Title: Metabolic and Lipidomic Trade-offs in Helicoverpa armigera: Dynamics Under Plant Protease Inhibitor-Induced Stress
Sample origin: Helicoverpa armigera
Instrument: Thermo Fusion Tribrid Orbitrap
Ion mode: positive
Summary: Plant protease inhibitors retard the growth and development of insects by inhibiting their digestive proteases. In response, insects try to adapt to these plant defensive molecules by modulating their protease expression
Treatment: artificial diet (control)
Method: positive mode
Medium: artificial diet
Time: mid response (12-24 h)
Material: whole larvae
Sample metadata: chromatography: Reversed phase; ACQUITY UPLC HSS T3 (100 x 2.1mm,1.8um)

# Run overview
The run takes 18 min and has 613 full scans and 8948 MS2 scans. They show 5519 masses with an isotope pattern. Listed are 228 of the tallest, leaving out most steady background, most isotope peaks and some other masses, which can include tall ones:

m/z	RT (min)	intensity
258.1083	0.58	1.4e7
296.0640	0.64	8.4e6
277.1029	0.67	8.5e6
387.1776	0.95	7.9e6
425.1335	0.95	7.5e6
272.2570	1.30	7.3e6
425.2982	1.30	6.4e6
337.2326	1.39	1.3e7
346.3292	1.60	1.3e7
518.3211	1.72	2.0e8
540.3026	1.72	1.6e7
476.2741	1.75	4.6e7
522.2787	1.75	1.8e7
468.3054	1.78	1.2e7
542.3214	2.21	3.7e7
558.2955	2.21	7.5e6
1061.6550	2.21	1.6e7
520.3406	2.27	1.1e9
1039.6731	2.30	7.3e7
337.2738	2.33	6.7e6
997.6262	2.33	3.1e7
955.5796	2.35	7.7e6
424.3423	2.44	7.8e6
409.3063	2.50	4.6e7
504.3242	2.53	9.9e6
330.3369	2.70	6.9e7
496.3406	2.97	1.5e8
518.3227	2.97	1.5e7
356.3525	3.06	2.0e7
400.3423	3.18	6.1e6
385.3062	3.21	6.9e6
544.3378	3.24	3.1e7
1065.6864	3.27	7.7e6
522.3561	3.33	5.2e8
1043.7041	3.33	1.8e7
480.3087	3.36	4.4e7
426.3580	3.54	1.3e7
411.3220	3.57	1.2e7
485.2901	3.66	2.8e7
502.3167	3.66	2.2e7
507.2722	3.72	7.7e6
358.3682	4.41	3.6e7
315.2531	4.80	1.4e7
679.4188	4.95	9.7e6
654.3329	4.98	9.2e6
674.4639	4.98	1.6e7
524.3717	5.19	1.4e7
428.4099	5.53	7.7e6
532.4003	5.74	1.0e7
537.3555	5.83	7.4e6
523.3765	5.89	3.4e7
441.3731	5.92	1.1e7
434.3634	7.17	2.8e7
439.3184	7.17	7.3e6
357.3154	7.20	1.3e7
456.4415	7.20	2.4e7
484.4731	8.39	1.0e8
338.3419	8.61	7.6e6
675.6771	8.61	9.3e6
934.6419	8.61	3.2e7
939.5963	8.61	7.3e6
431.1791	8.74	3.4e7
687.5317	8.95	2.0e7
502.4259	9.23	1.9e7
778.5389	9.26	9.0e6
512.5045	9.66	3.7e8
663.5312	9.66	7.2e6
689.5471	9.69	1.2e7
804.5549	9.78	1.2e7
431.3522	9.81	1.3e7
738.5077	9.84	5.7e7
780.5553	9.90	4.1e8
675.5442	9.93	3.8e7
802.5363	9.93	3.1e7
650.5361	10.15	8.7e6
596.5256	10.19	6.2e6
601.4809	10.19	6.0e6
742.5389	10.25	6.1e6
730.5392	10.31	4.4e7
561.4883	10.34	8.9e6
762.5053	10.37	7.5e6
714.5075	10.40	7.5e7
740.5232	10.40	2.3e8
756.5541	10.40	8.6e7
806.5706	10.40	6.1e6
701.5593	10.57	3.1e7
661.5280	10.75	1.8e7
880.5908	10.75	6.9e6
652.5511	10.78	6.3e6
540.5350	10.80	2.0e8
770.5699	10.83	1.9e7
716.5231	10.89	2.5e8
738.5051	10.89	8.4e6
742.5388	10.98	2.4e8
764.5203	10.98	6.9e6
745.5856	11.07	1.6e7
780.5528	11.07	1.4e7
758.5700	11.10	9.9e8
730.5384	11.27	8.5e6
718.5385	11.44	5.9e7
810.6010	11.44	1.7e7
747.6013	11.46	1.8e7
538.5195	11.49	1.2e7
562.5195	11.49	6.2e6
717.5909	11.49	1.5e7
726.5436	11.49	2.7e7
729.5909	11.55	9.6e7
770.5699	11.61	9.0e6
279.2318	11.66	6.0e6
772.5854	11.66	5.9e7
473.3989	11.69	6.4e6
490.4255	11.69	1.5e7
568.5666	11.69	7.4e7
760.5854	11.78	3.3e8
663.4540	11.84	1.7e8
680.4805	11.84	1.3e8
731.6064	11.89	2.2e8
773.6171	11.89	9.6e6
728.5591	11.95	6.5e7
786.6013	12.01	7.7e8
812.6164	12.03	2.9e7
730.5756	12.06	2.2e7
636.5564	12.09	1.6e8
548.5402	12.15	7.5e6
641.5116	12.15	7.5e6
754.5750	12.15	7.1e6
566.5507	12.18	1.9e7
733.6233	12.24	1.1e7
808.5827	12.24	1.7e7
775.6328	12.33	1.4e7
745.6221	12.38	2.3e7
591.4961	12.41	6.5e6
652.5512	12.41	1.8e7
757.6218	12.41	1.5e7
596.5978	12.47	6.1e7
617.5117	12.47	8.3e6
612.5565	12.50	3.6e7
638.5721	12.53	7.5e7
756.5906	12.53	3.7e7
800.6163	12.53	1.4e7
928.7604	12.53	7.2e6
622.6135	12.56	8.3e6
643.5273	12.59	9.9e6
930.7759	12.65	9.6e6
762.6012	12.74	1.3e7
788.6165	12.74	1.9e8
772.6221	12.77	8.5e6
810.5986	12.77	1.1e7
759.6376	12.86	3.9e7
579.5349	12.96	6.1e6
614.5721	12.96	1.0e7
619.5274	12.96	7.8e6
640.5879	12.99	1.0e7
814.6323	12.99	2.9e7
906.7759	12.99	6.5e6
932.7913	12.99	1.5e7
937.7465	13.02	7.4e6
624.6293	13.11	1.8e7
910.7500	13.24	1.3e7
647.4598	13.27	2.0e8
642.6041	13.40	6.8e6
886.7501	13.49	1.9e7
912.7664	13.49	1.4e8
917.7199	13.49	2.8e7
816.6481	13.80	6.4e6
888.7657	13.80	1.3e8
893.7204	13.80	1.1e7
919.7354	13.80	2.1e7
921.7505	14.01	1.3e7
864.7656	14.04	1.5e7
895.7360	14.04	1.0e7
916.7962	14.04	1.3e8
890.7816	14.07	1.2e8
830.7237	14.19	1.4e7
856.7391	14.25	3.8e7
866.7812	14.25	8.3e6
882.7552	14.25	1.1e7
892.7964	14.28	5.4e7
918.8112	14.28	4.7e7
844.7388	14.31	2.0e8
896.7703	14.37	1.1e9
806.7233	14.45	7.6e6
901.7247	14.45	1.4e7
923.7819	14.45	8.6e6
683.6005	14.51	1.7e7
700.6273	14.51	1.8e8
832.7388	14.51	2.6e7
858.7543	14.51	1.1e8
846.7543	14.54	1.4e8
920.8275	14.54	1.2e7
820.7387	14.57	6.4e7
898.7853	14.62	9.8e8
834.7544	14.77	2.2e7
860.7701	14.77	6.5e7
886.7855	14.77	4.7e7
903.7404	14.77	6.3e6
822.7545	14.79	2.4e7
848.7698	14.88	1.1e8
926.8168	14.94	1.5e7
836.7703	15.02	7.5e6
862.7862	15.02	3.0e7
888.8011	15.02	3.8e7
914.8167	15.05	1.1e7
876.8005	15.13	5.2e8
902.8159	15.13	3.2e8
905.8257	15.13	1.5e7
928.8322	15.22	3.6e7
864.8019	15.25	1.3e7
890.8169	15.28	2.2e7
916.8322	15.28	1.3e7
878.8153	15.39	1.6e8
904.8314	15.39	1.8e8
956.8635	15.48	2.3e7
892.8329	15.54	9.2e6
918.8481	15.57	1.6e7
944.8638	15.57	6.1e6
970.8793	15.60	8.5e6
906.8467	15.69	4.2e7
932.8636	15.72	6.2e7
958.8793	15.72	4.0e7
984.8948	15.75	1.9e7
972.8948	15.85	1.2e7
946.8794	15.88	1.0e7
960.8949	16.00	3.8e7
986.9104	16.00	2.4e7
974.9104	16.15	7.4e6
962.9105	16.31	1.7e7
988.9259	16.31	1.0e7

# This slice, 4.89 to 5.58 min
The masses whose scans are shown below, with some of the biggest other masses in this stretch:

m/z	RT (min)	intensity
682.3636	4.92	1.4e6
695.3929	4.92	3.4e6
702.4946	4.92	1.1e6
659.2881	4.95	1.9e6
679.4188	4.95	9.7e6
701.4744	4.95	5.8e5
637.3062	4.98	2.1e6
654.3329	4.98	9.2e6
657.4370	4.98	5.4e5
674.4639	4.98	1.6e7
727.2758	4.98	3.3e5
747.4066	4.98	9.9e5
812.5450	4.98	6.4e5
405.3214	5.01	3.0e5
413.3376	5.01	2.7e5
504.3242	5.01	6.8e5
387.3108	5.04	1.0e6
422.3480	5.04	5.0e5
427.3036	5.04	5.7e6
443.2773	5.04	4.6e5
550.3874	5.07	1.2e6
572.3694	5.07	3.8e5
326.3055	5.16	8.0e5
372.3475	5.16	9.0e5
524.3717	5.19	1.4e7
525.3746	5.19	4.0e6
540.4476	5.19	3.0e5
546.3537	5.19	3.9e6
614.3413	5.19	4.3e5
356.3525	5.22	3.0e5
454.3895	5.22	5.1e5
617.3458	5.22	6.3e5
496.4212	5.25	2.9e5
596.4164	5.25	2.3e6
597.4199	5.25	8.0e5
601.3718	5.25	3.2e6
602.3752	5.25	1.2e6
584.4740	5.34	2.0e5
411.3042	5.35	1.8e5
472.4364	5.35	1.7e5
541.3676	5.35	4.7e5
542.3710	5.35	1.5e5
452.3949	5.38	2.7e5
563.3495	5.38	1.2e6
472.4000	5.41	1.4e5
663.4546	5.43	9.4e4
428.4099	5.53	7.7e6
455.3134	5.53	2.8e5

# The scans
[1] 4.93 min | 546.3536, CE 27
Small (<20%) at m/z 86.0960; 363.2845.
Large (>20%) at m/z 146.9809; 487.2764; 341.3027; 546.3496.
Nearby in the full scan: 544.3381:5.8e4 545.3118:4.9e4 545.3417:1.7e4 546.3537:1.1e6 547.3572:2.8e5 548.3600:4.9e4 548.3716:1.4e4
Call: Ion formula C26H54NNaO7P+; adduct and structure open. Confidence 1.00.
Annotated peaks: 546.3496: C26H54NNaO7P+ (precursor); 487.2764: C23H45NaO7P+; 341.3027: C21H41O3+; 146.9809: C2H5NaO4P+; 86.0960: C5H12N+

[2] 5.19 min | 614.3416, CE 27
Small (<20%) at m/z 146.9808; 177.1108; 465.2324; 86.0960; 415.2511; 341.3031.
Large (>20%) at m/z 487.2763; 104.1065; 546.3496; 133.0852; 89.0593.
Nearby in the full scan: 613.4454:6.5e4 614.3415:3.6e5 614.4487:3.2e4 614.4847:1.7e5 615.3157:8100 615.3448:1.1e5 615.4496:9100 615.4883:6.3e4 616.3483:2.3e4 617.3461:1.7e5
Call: Small ions: 133.0852 C6H13O3+, 104.1065 C5H14NO+, 89.0593 C4H9O2+, 86.0960 C5H12N+. Often a marker: 133.0852 (polyethylene glycol unit), 104.1065 (choline), 89.0593 (polyethylene glycol unit); isomers are possible.

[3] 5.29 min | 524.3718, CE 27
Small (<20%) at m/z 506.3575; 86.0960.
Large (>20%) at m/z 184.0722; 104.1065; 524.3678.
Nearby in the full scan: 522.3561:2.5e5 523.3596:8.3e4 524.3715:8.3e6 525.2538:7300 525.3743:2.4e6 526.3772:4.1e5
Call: lysophosphatidylcholine; LPC 18:0; C26H54NO7P; [M+H]+.
Annotated peaks: 524.3678: C26H55NO7P+ (precursor); 506.3575: C26H53NO6P+; 184.0722: C5H15NO4P+; 104.1065: C5H14NO+

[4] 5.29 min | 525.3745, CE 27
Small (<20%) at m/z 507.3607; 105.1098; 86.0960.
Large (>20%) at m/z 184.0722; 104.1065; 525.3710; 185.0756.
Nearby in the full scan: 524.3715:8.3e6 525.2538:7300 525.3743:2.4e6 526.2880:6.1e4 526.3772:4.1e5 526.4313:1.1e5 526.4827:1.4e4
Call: Ion formula C26H55NO7P+; adduct and structure open. The selected precursor is its M+1 isotope peak. Confidence 0.98.

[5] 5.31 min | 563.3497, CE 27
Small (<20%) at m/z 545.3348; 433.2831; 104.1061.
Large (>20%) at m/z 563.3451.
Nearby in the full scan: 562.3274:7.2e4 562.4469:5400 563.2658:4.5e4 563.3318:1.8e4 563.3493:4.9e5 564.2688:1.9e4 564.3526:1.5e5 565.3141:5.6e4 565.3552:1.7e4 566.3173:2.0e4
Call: Likely formula C29H52N2O5S ([M+Na]+, ion C29H52N2NaO5S+). This ion alone may not settle the call. Confidence 0.89.
Annotated peaks: 563.3451: C29H52N2NaO5S+ (precursor); 545.3348: C29H50N2NaO4S+; 433.2831: C23H42N2NaO2S+; 104.1061: C5H14NO+

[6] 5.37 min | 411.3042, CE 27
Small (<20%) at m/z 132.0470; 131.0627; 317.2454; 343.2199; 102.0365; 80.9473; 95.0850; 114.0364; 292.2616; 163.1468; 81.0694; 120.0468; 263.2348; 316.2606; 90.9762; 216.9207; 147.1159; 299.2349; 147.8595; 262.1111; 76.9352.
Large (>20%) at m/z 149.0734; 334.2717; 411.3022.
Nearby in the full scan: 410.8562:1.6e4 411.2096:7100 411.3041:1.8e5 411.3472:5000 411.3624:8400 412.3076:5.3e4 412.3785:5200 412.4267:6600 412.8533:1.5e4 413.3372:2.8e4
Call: Likely formula C23H42N2O2S ([M+H]+, ion C23H43N2O2S+). Confidence 0.88. Likely class: Carboxylic acids and derivatives.
Ranked candidates for C23H42N2O2S [M+H]+: CCCCCC=CCC=CCCCCCCCC(=O)NCCC(=O)NCCS (in silico) (0.22); none of these (0.78)
Annotated peaks: 411.3022: C23H43N2O2S+ (precursor); 334.2717: C21H36NO2+; 317.2454: C21H33O2+; 316.2606: C21H34NO+; 299.2349: C21H31O+; 292.2616: C19H34NO+; 263.2348: C18H31O+; 163.1468: C12H19+; 149.0734: C5H13N2OS+; 147.1159: C11H15+; 132.0470: C5H10NOS+; 131.0627: C5H11N2S+; 120.0468: C4H10NOS+; 114.0364: C5H8NS+; 102.0365: C4H8NS+; 95.0850: C7H11+; 81.0694: C6H9+

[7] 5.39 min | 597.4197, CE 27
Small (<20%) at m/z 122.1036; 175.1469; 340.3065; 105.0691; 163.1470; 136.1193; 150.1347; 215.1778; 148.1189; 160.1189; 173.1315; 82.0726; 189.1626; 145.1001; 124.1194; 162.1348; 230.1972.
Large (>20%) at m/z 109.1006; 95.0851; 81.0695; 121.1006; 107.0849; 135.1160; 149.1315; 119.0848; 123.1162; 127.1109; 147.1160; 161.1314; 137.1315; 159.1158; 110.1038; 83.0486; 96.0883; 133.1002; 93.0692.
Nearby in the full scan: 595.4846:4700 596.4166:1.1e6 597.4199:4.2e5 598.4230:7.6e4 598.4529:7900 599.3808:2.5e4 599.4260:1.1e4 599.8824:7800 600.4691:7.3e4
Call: Candidate ion formulas, none certain: C30H61O11+ 0.48. Small ions: 173.1315 C13H17+, 163.1470 C12H19+, 161.1314 C12H17+, 159.1158 C12H15+, 149.1315 C11H17+, 147.1160 C11H15+, 145.1001 C11H13+, 137.1315 C10H17+, 135.1160 C10H15+, 133.1002 C10H13+, 127.1109 C8H15O+, 123.1162 C9H15+, 121.1006 C9H13+, 119.0848 C9H11+, 109.1006 C8H13+, 107.0849 C8H11+, 105.0691 C8H9+, 95.0851 C7H11+, 93.0692 C7H9+, 83.0486 C5H7O+, 81.0695 C6H9+.

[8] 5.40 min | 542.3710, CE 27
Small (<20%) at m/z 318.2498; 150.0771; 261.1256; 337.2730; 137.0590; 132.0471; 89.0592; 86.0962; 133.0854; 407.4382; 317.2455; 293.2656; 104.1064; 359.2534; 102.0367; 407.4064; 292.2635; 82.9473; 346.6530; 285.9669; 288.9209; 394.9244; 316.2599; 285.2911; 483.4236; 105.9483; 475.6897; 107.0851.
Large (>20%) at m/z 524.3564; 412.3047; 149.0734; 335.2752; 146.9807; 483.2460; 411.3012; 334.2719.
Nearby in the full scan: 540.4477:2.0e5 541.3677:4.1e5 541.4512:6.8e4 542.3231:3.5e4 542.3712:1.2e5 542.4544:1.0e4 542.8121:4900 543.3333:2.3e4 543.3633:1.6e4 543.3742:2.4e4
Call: Likely formula C29H52N2O5S ([M+H]+, ion C29H53N2O5S+). Confidence 0.89. Likely class: Fatty Acyls. The selected precursor is its M+1 isotope peak.

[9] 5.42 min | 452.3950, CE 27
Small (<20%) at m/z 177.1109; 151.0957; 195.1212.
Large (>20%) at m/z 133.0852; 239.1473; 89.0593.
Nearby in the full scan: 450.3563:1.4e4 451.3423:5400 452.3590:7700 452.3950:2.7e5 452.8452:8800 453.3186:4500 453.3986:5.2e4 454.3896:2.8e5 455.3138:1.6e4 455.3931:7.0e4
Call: Likely CCCCCCCCCCCCCCOCCOCCOCCOCCOCCO or a close isomer (C24H50O6, [M+NH4]+). Confidence 0.74. Likely class: Organooxygen compounds.
Annotated peaks: 239.1473: C10H23O6+; 195.1212: C8H19O5+; 151.0957: C6H15O4+

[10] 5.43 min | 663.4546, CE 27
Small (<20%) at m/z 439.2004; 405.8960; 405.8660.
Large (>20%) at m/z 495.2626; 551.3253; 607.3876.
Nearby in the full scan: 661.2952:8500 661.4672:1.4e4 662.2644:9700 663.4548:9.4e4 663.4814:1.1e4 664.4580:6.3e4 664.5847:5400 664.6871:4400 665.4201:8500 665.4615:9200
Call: Likely Tris(2,4-di-tert-butylphenyl)phosphate, CC(C)(C)c1ccc(OP(=O)(Oc2ccc(C(C)(C)C)cc2C(C)(C)C)Oc2ccc(C(C)(C)C)cc2C(C)(C)C)c(C(C)(C)C)c1 or a close isomer (C42H63O4P, [M+H]+). Confidence 0.75.
Ranked candidates for C42H63O4P [M+H]+: Tris(2,4-di-tert-butylphenyl)phosphate, CC(C)(C)c1ccc(OP(=O)(Oc2ccc(C(C)(C)C)cc2C(C)(C)C)Oc2ccc(C(C)(C)C)cc2C(C)(C)C)c(C(C)(C)C)c1 (0.40); tris(3,5-ditert-butylphenyl) phosphate, CC(C)(C)c1cc(OP(=O)(Oc2cc(C(C)(C)C)cc(C(C)(C)C)c2)Oc2cc(C(C)(C)C)cc(C(C)(C)C)c2)cc(C(C)(C)C)c1 (0.04); none of these (0.56)
Annotated peaks: 607.3876: C38H56O4P+; 551.3253: C34H48O4P+; 495.2626: C30H40O4P+; 439.2004: C26H32O4P+

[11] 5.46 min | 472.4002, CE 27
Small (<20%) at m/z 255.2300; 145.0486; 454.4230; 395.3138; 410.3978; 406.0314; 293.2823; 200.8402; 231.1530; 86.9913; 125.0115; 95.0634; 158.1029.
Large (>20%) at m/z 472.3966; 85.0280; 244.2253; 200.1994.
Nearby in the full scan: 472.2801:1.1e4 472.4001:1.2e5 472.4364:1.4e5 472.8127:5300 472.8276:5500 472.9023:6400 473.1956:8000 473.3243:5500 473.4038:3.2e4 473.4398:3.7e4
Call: A weak lead: CAR 20:0;O, C27H53NO5, [M+H]+. Confidence 0.59. The spectrum may be mixed.
Annotated peaks: 472.3966: C27H54NO5+ (precursor); 410.3978: C26H52NO2+; 395.3138: C24H43O4+; 293.2823: C20H37O+; 255.2300: C16H31O2+; 244.2253: C14H30NO2+; 200.1994: C12H26NO+; 145.0486: C6H9O4+; 85.0280: C4H5O2+

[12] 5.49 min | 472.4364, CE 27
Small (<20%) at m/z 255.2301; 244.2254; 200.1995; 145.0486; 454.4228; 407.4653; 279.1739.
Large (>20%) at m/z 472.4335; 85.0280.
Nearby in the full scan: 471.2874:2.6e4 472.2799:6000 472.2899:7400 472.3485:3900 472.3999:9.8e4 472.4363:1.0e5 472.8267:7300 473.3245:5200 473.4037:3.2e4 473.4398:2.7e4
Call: Candidate ion formulas, none certain: C28H58NO4+ 0.97. Under C28H58NO4+: assigned ions: 454.4228 C28H56NO3+, 255.2301 C16H31O2+, 244.2254 C14H30NO2+, 200.1995 C12H26NO+, 145.0486 C6H9O4+, 85.0280 C4H5O2+. The spectrum may be mixed.

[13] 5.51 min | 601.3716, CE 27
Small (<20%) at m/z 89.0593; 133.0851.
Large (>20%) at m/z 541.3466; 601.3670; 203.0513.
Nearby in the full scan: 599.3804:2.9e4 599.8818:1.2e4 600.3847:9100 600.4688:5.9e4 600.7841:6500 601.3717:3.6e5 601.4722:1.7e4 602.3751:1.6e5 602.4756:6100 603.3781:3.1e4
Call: Likely formula C33H54O8 ([M+Na]+, ion C33H54NaO8+). Confidence 0.80.
Annotated peaks: 601.3670: C33H54NaO8+ (precursor); 541.3466: C31H50NaO6+; 203.0513: C6H12NaO6+

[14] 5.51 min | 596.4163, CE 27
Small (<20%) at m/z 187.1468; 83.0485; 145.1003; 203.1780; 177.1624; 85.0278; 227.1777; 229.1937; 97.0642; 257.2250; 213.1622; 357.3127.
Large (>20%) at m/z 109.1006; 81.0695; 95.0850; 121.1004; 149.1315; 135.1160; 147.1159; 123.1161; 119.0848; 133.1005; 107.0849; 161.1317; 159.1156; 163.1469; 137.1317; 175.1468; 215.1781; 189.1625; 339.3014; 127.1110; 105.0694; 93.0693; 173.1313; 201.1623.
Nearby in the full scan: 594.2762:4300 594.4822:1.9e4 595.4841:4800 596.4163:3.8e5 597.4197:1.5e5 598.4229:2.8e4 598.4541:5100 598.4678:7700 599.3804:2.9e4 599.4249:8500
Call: Comes out with scan 13, and together they fit one molecule, C33H54O8, as [M+Na]+ there and [M+NH4]+ here. That would make the ion C33H58NO8+.
Annotated peaks: 357.3127: C25H41O+; 257.2250: C19H29+; 229.1937: C17H25+; 227.1777: C17H23+; 215.1781: C16H23+; 213.1622: C16H21+; 203.1780: C15H23+; 201.1623: C15H21+; 189.1625: C14H21+; 187.1468: C14H19+; 177.1624: C13H21+; 175.1468: C13H19+; 173.1313: C13H17+; 163.1469: C12H19+; 161.1317: C12H17+; 159.1156: C12H15+; 149.1315: C11H17+; 147.1159: C11H15+; 145.1003: C11H13+; 137.1317: C10H17+; 135.1160: C10H15+; 133.1005: C10H13+; 127.1110: C8H15O+; 123.1161: C9H15+; 121.1004: C9H13+; 119.0848: C9H11+; 109.1006: C8H13+; 107.0849: C8H11+; 105.0694: C8H9+; 97.0642: C6H9O+; 95.0850: C7H11+; 93.0693: C7H9+; 85.0278: C4H5O2+; 83.0485: C5H7O+; 81.0695: C6H9+

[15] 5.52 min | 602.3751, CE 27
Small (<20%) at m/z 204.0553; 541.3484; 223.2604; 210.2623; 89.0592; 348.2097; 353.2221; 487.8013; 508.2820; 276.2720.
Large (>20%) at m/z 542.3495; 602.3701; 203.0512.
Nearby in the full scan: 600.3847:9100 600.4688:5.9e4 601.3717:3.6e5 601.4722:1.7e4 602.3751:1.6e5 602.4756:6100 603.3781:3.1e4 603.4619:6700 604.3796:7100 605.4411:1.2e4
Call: Ion formula probably C33H54NaO8+. The selected precursor is its M+1 isotope peak.

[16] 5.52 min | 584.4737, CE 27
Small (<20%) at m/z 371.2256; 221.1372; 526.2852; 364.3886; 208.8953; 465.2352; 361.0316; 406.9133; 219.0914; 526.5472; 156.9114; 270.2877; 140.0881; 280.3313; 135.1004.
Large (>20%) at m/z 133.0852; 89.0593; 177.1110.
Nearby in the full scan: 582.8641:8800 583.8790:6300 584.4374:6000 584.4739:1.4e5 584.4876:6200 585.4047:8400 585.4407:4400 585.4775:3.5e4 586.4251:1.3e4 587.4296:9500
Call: [M+NH4]+ of C30H62O9; a weak lead is CCCCCCCCCCCCCCOCCOCCOCCOCCOCCOCCOCCOCCO or something close to it. Confidence 0.59.
Annotated peaks: 371.2256: C16H35O9+; 221.1372: C10H21O5+; 177.1110: C8H17O4+; 133.0852: C6H13O3+; 89.0593: C4H9O2+

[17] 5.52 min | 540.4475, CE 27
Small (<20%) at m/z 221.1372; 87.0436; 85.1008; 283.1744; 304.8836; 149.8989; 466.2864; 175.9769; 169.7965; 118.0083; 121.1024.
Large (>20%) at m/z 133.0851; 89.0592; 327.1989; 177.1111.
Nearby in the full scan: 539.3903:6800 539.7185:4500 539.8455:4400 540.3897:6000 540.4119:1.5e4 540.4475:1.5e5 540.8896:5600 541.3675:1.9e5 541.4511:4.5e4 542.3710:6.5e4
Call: [M+NH4]+ of C28H58O8; a weak lead is CCCCCCCCCCCCCCOCCOCCOCCOCCOCCOCCOCCO or something close to it. Confidence 0.60.
Annotated peaks: 327.1989: C14H31O8+; 283.1744: C12H27O7+; 87.0436: C4H7O2+; 85.1008: C6H13+

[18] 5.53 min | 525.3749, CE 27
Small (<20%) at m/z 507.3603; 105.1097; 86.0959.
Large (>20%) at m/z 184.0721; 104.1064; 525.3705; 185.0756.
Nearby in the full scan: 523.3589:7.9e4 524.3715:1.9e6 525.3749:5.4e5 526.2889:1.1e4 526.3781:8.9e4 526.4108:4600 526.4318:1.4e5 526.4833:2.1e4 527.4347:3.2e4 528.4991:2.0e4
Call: Ion formula C26H55NO7P+; adduct and structure open. The selected precursor is its M+1 isotope peak. Confidence 0.98.

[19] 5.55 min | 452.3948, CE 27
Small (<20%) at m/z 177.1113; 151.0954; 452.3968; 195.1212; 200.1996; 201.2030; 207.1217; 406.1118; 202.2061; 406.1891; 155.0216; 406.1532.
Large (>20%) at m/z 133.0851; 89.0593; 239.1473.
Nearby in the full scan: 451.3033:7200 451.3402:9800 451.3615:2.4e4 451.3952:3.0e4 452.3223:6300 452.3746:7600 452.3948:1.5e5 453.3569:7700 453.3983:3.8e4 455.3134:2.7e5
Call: Likely CCCCCCCCCCCCCCOCCOCCOCCOCCOCCO or a close isomer (C24H50O6, [M+NH4]+). Confidence 0.74.
Annotated peaks: 452.3968: C24H54NO6+ (precursor); 239.1473: C10H23O6+; 200.1996: C12H26NO+; 195.1212: C8H19O5+; 151.0954: C6H15O4+

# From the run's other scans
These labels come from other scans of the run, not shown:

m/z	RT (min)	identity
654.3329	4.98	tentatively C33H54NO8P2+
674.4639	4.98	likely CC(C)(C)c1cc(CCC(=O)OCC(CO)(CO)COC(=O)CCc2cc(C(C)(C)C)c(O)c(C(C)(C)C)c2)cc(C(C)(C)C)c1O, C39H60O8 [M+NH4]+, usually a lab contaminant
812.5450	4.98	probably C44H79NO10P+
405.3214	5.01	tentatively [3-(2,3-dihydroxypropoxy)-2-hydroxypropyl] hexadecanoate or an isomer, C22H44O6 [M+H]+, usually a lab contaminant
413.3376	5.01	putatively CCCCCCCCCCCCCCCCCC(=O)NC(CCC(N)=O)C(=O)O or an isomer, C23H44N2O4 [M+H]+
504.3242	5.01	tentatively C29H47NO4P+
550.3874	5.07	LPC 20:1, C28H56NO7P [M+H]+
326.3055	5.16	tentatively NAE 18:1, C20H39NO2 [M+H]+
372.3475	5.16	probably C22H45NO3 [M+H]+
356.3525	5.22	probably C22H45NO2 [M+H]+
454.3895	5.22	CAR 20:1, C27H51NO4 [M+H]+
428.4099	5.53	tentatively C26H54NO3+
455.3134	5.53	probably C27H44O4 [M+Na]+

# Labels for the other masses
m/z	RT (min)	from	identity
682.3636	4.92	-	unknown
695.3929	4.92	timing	probably [M+K]+ of the molecule that gives 674.4639 (C39H60O8), usually a lab contaminant
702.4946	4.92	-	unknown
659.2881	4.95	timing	probably [M+Na]+ of the molecule that gives 654.3329 (tentatively C33H50O8P2)
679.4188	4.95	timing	probably [M+Na]+ of the molecule that gives 674.4639 (C39H60O8), usually a lab contaminant
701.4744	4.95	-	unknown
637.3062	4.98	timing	probably [M+H]+ of the molecule that gives 654.3329 (tentatively C33H50O8P2)
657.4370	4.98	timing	probably [M+H]+ of the molecule that gives 674.4639 (C39H60O8), usually a lab contaminant
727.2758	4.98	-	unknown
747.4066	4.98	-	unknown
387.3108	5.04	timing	probably [M+H-H2O]+ of the molecule that gives 405.3214 (C22H44O6), usually a lab contaminant
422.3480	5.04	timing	probably [M+NH4]+ of the molecule that gives 405.3214 (C22H44O6), usually a lab contaminant
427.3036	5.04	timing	probably [M+Na]+ of the molecule that gives 405.3214 (C22H44O6), usually a lab contaminant
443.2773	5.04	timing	probably [M+K]+ of the molecule that gives 405.3214 (C22H44O6), usually a lab contaminant
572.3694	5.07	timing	probably [M+Na]+ of the molecule that gives 550.3874 (LPC 20:1)
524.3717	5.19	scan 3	LPC 18:0, C26H54NO7P [M+H]+
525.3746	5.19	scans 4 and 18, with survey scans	probably an isotope peak of 524.3717
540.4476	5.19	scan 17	tentatively CCCCCCCCCCCCCCOCCOCCOCCOCCOCCOCCOCCO or an isomer, C28H58O8 [M+NH4]+, usually a lab contaminant
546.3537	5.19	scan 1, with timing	probably [M+Na]+ of the molecule that gives 524.3717 (LPC 18:0)
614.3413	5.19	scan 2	unknown
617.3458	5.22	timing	probably [M+K]+ of the molecule that gives 601.3718 (C33H54O8)
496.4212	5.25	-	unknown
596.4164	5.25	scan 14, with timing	probably [M+NH4]+ of the molecule that gives 601.3718 (C33H54O8)
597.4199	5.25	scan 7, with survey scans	probably an isotope peak of 596.4164
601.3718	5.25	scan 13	probably C33H54O8 [M+Na]+
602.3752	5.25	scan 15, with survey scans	probably an isotope peak of 601.3718
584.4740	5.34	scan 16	tentatively CCCCCCCCCCCCCCOCCOCCOCCOCCOCCOCCOCCOCCO or an isomer, C30H62O9 [M+NH4]+, usually a lab contaminant
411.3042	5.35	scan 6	probably C23H42N2O2S [M+H]+
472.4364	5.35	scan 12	unknown
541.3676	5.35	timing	probably [M+H]+ of the molecule that gives 563.3495 (C29H52N2O5S)
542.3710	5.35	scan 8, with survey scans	probably an isotope peak of 541.3676
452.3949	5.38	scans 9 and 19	likely CCCCCCCCCCCCCCOCCOCCOCCOCCOCCO or an isomer, C24H50O6 [M+NH4]+, usually a lab contaminant
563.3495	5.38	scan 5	probably C29H52N2O5S [M+Na]+
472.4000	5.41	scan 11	tentatively CAR 20:0;O, C27H53NO5 [M+H]+ (the spectrum may be mixed)
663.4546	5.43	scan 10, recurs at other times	likely Tris(2,4-di-tert-butylphenyl)phosphate or an isomer, C42H63O4P [M+H]+, usually a lab contaminant (perhaps background, or a peak's tail)

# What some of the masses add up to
- At 4.98 min, 4 masses probably come from one molecule, likely CC(C)(C)c1cc(CCC(=O)OCC(CO)(CO)COC(=O)CCc2cc(C(C)(C)C)c(O)c(C(C)(C)C)c2)cc(C(C)(C)C)c1O (C39H60O8), usually a lab contaminant: 674.4639 [M+NH4]+, 657.4370 [M+H]+, 679.4188 [M+Na]+ and 695.3929 [M+K]+.
- At 4.98 min, 3 masses probably come from one molecule, C33H50O8P2: 654.3329 [M+NH4]+, 637.3062 [M+H]+ and 659.2881 [M+Na]+.
- At 5.01 min, 5 masses probably come from one molecule, tentatively [3-(2,3-dihydroxypropoxy)-2-hydroxypropyl] hexadecanoate or an isomer (C22H44O6), usually a lab contaminant: 405.3214 [M+H]+, 427.3036 [M+Na]+, 422.3480 [M+NH4]+, 443.2773 [M+K]+ and 387.3108 [M+H-H2O]+.
- At 5.07 min, 2 masses probably come from one molecule, LPC 20:1 (C28H56NO7P): 550.3874 [M+H]+ and 572.3694 [M+Na]+.
- At 5.19 min, 2 masses probably come from one molecule, LPC 18:0 (C26H54NO7P): 524.3717 [M+H]+ and 546.3537 [M+Na]+.
- At 5.25 min, 3 masses probably come from one molecule, C33H54O8: 601.3718 [M+Na]+, 596.4164 [M+NH4]+ and 617.3458 [M+K]+.
- At 5.38 min, 2 masses probably come from one molecule, C29H52N2O5S: 563.3495 [M+Na]+ and 541.3676 [M+H]+.